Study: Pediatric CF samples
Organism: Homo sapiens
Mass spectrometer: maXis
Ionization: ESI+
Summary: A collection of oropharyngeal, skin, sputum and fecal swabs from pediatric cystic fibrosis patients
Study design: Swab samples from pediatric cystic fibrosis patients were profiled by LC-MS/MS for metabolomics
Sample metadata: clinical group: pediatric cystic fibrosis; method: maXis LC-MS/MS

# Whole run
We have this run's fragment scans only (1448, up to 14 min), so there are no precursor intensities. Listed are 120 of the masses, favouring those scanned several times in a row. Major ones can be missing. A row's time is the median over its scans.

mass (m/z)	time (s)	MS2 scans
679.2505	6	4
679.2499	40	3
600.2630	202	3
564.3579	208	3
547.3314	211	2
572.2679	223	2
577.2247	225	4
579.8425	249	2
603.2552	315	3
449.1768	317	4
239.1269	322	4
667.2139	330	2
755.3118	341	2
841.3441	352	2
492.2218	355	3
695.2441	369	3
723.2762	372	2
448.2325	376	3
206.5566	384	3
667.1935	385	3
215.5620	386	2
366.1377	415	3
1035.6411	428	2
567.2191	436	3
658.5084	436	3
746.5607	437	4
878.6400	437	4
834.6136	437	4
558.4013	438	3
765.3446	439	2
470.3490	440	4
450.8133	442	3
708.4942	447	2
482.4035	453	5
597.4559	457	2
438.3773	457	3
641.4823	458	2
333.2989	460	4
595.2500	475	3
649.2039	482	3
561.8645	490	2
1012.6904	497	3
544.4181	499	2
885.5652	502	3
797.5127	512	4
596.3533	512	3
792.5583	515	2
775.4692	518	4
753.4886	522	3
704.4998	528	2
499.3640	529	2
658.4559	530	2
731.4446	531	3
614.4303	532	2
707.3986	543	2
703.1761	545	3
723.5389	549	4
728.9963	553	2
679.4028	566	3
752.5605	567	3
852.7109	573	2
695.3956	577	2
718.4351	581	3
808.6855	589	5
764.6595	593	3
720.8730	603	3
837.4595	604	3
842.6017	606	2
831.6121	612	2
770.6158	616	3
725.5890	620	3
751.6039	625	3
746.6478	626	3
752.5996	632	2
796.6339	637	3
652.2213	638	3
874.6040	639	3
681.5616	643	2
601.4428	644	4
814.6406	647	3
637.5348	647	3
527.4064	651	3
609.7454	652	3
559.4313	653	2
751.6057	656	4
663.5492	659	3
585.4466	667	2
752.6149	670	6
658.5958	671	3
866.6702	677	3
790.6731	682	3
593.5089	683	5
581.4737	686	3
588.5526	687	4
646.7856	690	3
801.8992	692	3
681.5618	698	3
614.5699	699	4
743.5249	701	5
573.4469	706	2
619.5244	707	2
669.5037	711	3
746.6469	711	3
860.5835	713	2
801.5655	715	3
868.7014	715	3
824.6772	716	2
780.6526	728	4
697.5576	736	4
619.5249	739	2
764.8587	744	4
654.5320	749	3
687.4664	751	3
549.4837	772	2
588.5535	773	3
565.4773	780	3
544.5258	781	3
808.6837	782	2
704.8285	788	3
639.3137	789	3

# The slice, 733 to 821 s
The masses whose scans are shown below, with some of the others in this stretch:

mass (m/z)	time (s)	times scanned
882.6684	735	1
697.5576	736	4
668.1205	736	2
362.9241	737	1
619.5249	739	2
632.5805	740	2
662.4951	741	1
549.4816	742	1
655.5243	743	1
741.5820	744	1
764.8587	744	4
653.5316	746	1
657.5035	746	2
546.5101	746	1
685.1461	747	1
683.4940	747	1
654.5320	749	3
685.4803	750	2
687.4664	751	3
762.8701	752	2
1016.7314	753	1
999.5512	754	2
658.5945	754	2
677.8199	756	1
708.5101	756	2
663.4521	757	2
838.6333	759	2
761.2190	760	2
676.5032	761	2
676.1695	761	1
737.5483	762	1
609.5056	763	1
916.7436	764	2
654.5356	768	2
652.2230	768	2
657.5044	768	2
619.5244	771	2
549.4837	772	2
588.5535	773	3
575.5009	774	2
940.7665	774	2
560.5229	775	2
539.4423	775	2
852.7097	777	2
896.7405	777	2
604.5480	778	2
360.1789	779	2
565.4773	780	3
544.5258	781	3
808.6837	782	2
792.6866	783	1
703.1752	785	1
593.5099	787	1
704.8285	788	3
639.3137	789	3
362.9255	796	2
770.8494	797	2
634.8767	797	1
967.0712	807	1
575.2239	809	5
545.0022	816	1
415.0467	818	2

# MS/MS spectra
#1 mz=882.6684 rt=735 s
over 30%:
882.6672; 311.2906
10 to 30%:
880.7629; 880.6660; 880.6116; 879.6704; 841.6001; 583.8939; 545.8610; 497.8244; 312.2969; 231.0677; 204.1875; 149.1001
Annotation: No confident formula. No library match.

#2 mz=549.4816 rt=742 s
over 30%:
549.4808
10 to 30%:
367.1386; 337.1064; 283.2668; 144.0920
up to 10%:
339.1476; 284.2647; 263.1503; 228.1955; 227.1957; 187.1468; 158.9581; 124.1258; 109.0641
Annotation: Tentative composition C33H66NaO4+. This ion alone may not settle the call.

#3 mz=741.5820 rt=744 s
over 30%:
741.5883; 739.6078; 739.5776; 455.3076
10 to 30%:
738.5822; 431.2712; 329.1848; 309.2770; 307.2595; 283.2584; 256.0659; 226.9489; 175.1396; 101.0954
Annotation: No confident formula. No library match.

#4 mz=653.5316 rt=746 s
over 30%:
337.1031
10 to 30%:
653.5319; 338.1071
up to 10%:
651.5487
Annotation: Formula C36H69FN6OS ([M+H]+), rings plus double bonds: 5. No structure assigned.

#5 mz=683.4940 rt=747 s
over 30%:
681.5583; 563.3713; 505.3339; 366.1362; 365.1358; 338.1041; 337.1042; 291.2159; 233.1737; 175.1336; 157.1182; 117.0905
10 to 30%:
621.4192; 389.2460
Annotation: No confident formula. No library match.

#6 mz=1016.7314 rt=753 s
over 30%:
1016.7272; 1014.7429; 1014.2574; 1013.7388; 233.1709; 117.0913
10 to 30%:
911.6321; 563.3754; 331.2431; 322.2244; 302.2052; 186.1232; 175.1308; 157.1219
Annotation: Fragments with one fitting formula: 157.1219 C9H17O2+, 117.0913 C6H13O2+. No confident formula. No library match.

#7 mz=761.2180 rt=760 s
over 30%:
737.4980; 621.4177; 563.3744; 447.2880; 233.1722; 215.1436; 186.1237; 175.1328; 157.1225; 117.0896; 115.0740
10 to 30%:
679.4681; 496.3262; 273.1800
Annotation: Fragments with one fitting formula: 157.1225 C9H17O2+. No confident formula. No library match.

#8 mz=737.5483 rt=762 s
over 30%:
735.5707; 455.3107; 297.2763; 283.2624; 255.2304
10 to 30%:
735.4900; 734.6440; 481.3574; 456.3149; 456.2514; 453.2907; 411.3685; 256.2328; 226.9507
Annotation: No confident formula. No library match.

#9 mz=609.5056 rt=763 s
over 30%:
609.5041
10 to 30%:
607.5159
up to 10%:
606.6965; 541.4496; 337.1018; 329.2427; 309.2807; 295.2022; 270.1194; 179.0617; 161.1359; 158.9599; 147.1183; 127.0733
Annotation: Tentative composition C37H69O6+. This scan alone may not settle the call.

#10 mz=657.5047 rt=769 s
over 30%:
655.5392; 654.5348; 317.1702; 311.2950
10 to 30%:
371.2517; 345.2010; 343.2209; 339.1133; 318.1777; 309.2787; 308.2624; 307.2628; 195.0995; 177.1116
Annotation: No confident formula. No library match.

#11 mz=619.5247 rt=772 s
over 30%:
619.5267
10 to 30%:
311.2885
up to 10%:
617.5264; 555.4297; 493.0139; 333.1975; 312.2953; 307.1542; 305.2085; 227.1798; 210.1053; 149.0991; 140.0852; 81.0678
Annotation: Tentative composition C39H71O5+. This scan alone may not settle the call.

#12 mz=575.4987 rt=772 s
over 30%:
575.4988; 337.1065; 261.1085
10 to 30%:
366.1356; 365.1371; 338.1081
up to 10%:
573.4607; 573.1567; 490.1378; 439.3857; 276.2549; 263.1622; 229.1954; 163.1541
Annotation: Tentative composition C35H68NaO4+. This ion alone may not settle the call.

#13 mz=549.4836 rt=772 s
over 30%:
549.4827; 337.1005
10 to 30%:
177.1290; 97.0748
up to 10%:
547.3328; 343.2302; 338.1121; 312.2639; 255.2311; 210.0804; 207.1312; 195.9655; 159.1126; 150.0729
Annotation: Tentative composition C33H66NaO4+. This ion alone may not settle the call.

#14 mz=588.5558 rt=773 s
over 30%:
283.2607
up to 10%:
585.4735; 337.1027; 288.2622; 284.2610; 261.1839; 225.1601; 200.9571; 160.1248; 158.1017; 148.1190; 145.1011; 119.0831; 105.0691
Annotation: Tentative composition C35H74NO5+. This scan alone may not settle the call.

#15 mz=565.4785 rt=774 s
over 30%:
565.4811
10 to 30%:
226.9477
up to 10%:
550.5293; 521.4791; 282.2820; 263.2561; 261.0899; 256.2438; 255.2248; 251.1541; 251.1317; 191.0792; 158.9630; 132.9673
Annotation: Ion formula C33H66NaO5+; adduct and structure open. This ion alone may not settle the call.

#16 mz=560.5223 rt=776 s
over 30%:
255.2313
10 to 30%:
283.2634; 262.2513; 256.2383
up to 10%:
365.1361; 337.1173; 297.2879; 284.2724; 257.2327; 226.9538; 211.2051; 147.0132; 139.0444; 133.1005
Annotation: C33H70NO5+; most likely C33H66O5 as [M+NH4]+. No structure assigned. This scan alone may not settle the call.
Peak formulas, by exact mass: 133.1005 = C10H13+ | 211.2051 = C14H27O+ | 255.2313 = C16H31O2+ | 262.2513 = C18H32N+ | 283.2634 = C18H35O2+

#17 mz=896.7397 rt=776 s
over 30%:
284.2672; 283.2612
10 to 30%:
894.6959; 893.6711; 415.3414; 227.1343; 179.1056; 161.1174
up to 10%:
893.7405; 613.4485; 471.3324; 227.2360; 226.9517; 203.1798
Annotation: Fragments with one fitting formula: 161.1174 C8H17O3+. No confident formula. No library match.

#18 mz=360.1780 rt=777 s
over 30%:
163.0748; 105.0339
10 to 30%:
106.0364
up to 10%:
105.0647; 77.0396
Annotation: Tentative composition C20H26NO5+.
Possible structures for C20H22O5 [M+NH4]+ (probability): Di(propylene glycol) dibenzoate, CC(COCC(C)OC(=O)c1ccccc1)OC(=O)c1ccccc1, p=29% | 2-(2-benzoyloxypropoxy)propyl benzoate, CC(COC(=O)c1ccccc1)OCC(C)OC(=O)c1ccccc1, p=19% | 2-(1-benzoyloxypropan-2-yloxy)propyl benzoate, CC(COC(=O)c1ccccc1)OC(C)COC(=O)c1ccccc1, p=6% | 3-(3-benzoyloxypropoxy)propyl benzoate, O=C(OCCCOCCCOC(=O)c1ccccc1)c1ccccc1, p=4% | not listed, p=42%
Peak formulas, by exact mass: 105.0339 = C7H5O+ | 163.0748 = C10H11O2+ (loss of C10H15NO3)

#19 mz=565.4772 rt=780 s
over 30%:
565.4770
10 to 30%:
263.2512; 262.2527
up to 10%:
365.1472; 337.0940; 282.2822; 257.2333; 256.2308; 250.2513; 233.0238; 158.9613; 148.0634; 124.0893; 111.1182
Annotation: Tentative composition C33H66NaO5+. This ion alone may not settle the call.

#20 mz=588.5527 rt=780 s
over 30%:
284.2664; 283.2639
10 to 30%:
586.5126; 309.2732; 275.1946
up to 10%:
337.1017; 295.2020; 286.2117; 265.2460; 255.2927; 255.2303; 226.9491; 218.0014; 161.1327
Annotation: Tentative composition C35H74NO5+. This scan alone may not settle the call.

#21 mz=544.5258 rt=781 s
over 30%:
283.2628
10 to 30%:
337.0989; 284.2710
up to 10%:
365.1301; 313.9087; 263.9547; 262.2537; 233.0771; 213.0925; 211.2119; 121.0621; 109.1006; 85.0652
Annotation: C33H70NO4+; most likely C33H66O4 as [M+NH4]+. No structure assigned.
Peak formulas, by exact mass: 85.0652 = C5H9O+ | 109.1006 = C8H13+ | 283.2628 = C18H35O2+

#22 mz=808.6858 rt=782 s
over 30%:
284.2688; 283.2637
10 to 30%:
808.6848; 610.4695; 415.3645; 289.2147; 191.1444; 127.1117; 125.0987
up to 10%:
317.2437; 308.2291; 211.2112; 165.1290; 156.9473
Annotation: Fragments with one fitting formula: 127.1117 C8H15O+. No confident formula. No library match.

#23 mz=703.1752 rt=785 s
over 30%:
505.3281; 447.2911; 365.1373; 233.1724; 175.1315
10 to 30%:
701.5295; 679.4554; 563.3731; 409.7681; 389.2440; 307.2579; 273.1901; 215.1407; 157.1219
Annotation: Formula candidates: C32H37BrFN4O8+, score 0.81. The first would be C32H36BrFN4O8 as [M+H]+. Under C32H37BrFN4O8+: fragment formulas: 447.2911 C28H36FN4+, 273.1901 C12H25N4O3+, 175.1315 C9H19O3+, 157.1219 C9H17O2+. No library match.

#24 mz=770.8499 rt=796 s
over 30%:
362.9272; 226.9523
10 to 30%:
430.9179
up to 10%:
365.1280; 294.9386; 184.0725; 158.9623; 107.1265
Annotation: Likely salt cluster ion. This scan alone may not settle the call.

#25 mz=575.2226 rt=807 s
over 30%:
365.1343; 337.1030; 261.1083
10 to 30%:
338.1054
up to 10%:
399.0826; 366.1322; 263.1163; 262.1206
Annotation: Formula candidates: C28H35N2O11+, score 0.09. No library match.

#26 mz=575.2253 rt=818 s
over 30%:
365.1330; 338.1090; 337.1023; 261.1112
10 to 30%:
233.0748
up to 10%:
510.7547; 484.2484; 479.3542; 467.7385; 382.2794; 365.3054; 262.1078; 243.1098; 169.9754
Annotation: C31H36NaO9+; most likely C31H36O9 as [M+Na]+. No structure assigned. This scan alone may not settle the call.
Peak formulas, by exact mass: 261.1112 = C15H17O4+ | 337.1023 = C18H18NaO5+ | 365.1330 = C20H22NaO5+

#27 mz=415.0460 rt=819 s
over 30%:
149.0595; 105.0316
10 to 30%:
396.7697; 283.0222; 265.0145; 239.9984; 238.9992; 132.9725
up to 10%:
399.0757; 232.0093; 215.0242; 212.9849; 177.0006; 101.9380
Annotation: C15H16ClN4O6S+; most likely C15H15ClN4O6S as [M+H]+. No structure assigned. This scan alone may not settle the call.
Possible structures for C15H15ClN4O6S [M+H]+ (probability): CCOC(=O)c1ccccc1S(=O)(=O)NC(=O)Nc1nc(Cl)cc(OC)n1, p=39% | not listed, p=61%
Peak formulas, by exact mass: 105.0316 = C5H3N3+• | 149.0595 = C9H9O2+ | 177.0006 = C9H5O2S+ | 239.9984 = C9H7ClN3OS+ (loss of C6H9NO5) | 283.0222 = C10H8ClN4O4+ (loss of C5H8O2S)

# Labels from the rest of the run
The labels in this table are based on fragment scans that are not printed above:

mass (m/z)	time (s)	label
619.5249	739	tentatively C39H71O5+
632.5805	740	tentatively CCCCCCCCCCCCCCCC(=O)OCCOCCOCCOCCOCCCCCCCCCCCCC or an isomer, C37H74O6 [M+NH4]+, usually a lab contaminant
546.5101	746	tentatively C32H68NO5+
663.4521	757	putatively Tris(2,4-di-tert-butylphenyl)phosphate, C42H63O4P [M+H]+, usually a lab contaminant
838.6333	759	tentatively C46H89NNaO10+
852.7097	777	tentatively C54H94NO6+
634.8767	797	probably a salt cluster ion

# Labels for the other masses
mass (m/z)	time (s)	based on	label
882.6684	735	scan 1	not assigned
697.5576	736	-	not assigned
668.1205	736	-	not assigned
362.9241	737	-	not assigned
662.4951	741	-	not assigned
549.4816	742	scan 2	tentatively C33H66NaO4+
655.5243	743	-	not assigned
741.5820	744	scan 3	not assigned
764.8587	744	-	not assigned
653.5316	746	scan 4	probably C36H69FN6OS [M+H]+
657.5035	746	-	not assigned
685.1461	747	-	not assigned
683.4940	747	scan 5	not assigned
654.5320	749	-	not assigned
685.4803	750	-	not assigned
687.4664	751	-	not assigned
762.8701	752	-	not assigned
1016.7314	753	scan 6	not assigned
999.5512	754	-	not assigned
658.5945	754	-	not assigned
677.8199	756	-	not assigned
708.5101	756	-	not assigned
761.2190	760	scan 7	not assigned
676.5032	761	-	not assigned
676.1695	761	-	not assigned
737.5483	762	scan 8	not assigned
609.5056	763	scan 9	tentatively C37H69O6+
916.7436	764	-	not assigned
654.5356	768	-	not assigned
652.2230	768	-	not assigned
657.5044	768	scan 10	not assigned
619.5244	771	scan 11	tentatively C39H71O5+
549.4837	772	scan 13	tentatively C33H66NaO4+
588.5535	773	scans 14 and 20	tentatively C35H74NO5+
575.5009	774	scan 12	tentatively C35H68NaO4+
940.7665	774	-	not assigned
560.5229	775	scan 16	probably C33H66O5 [M+NH4]+
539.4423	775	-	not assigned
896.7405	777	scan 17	not assigned
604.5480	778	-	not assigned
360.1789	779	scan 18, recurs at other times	tentatively C20H26NO5+ (perhaps background, or a peak's tail)
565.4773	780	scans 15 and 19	probably C33H66NaO5+
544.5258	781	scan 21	probably C33H66O4 [M+NH4]+
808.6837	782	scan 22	not assigned
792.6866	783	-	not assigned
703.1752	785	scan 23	not assigned
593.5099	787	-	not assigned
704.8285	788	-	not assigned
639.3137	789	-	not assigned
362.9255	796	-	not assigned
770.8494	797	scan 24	probably a salt cluster ion
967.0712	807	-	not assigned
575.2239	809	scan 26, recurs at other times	probably C31H36O9 [M+Na]+ (perhaps background, or a peak's tail)
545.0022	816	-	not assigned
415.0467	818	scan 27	probably C15H15ClN4O6S [M+H]+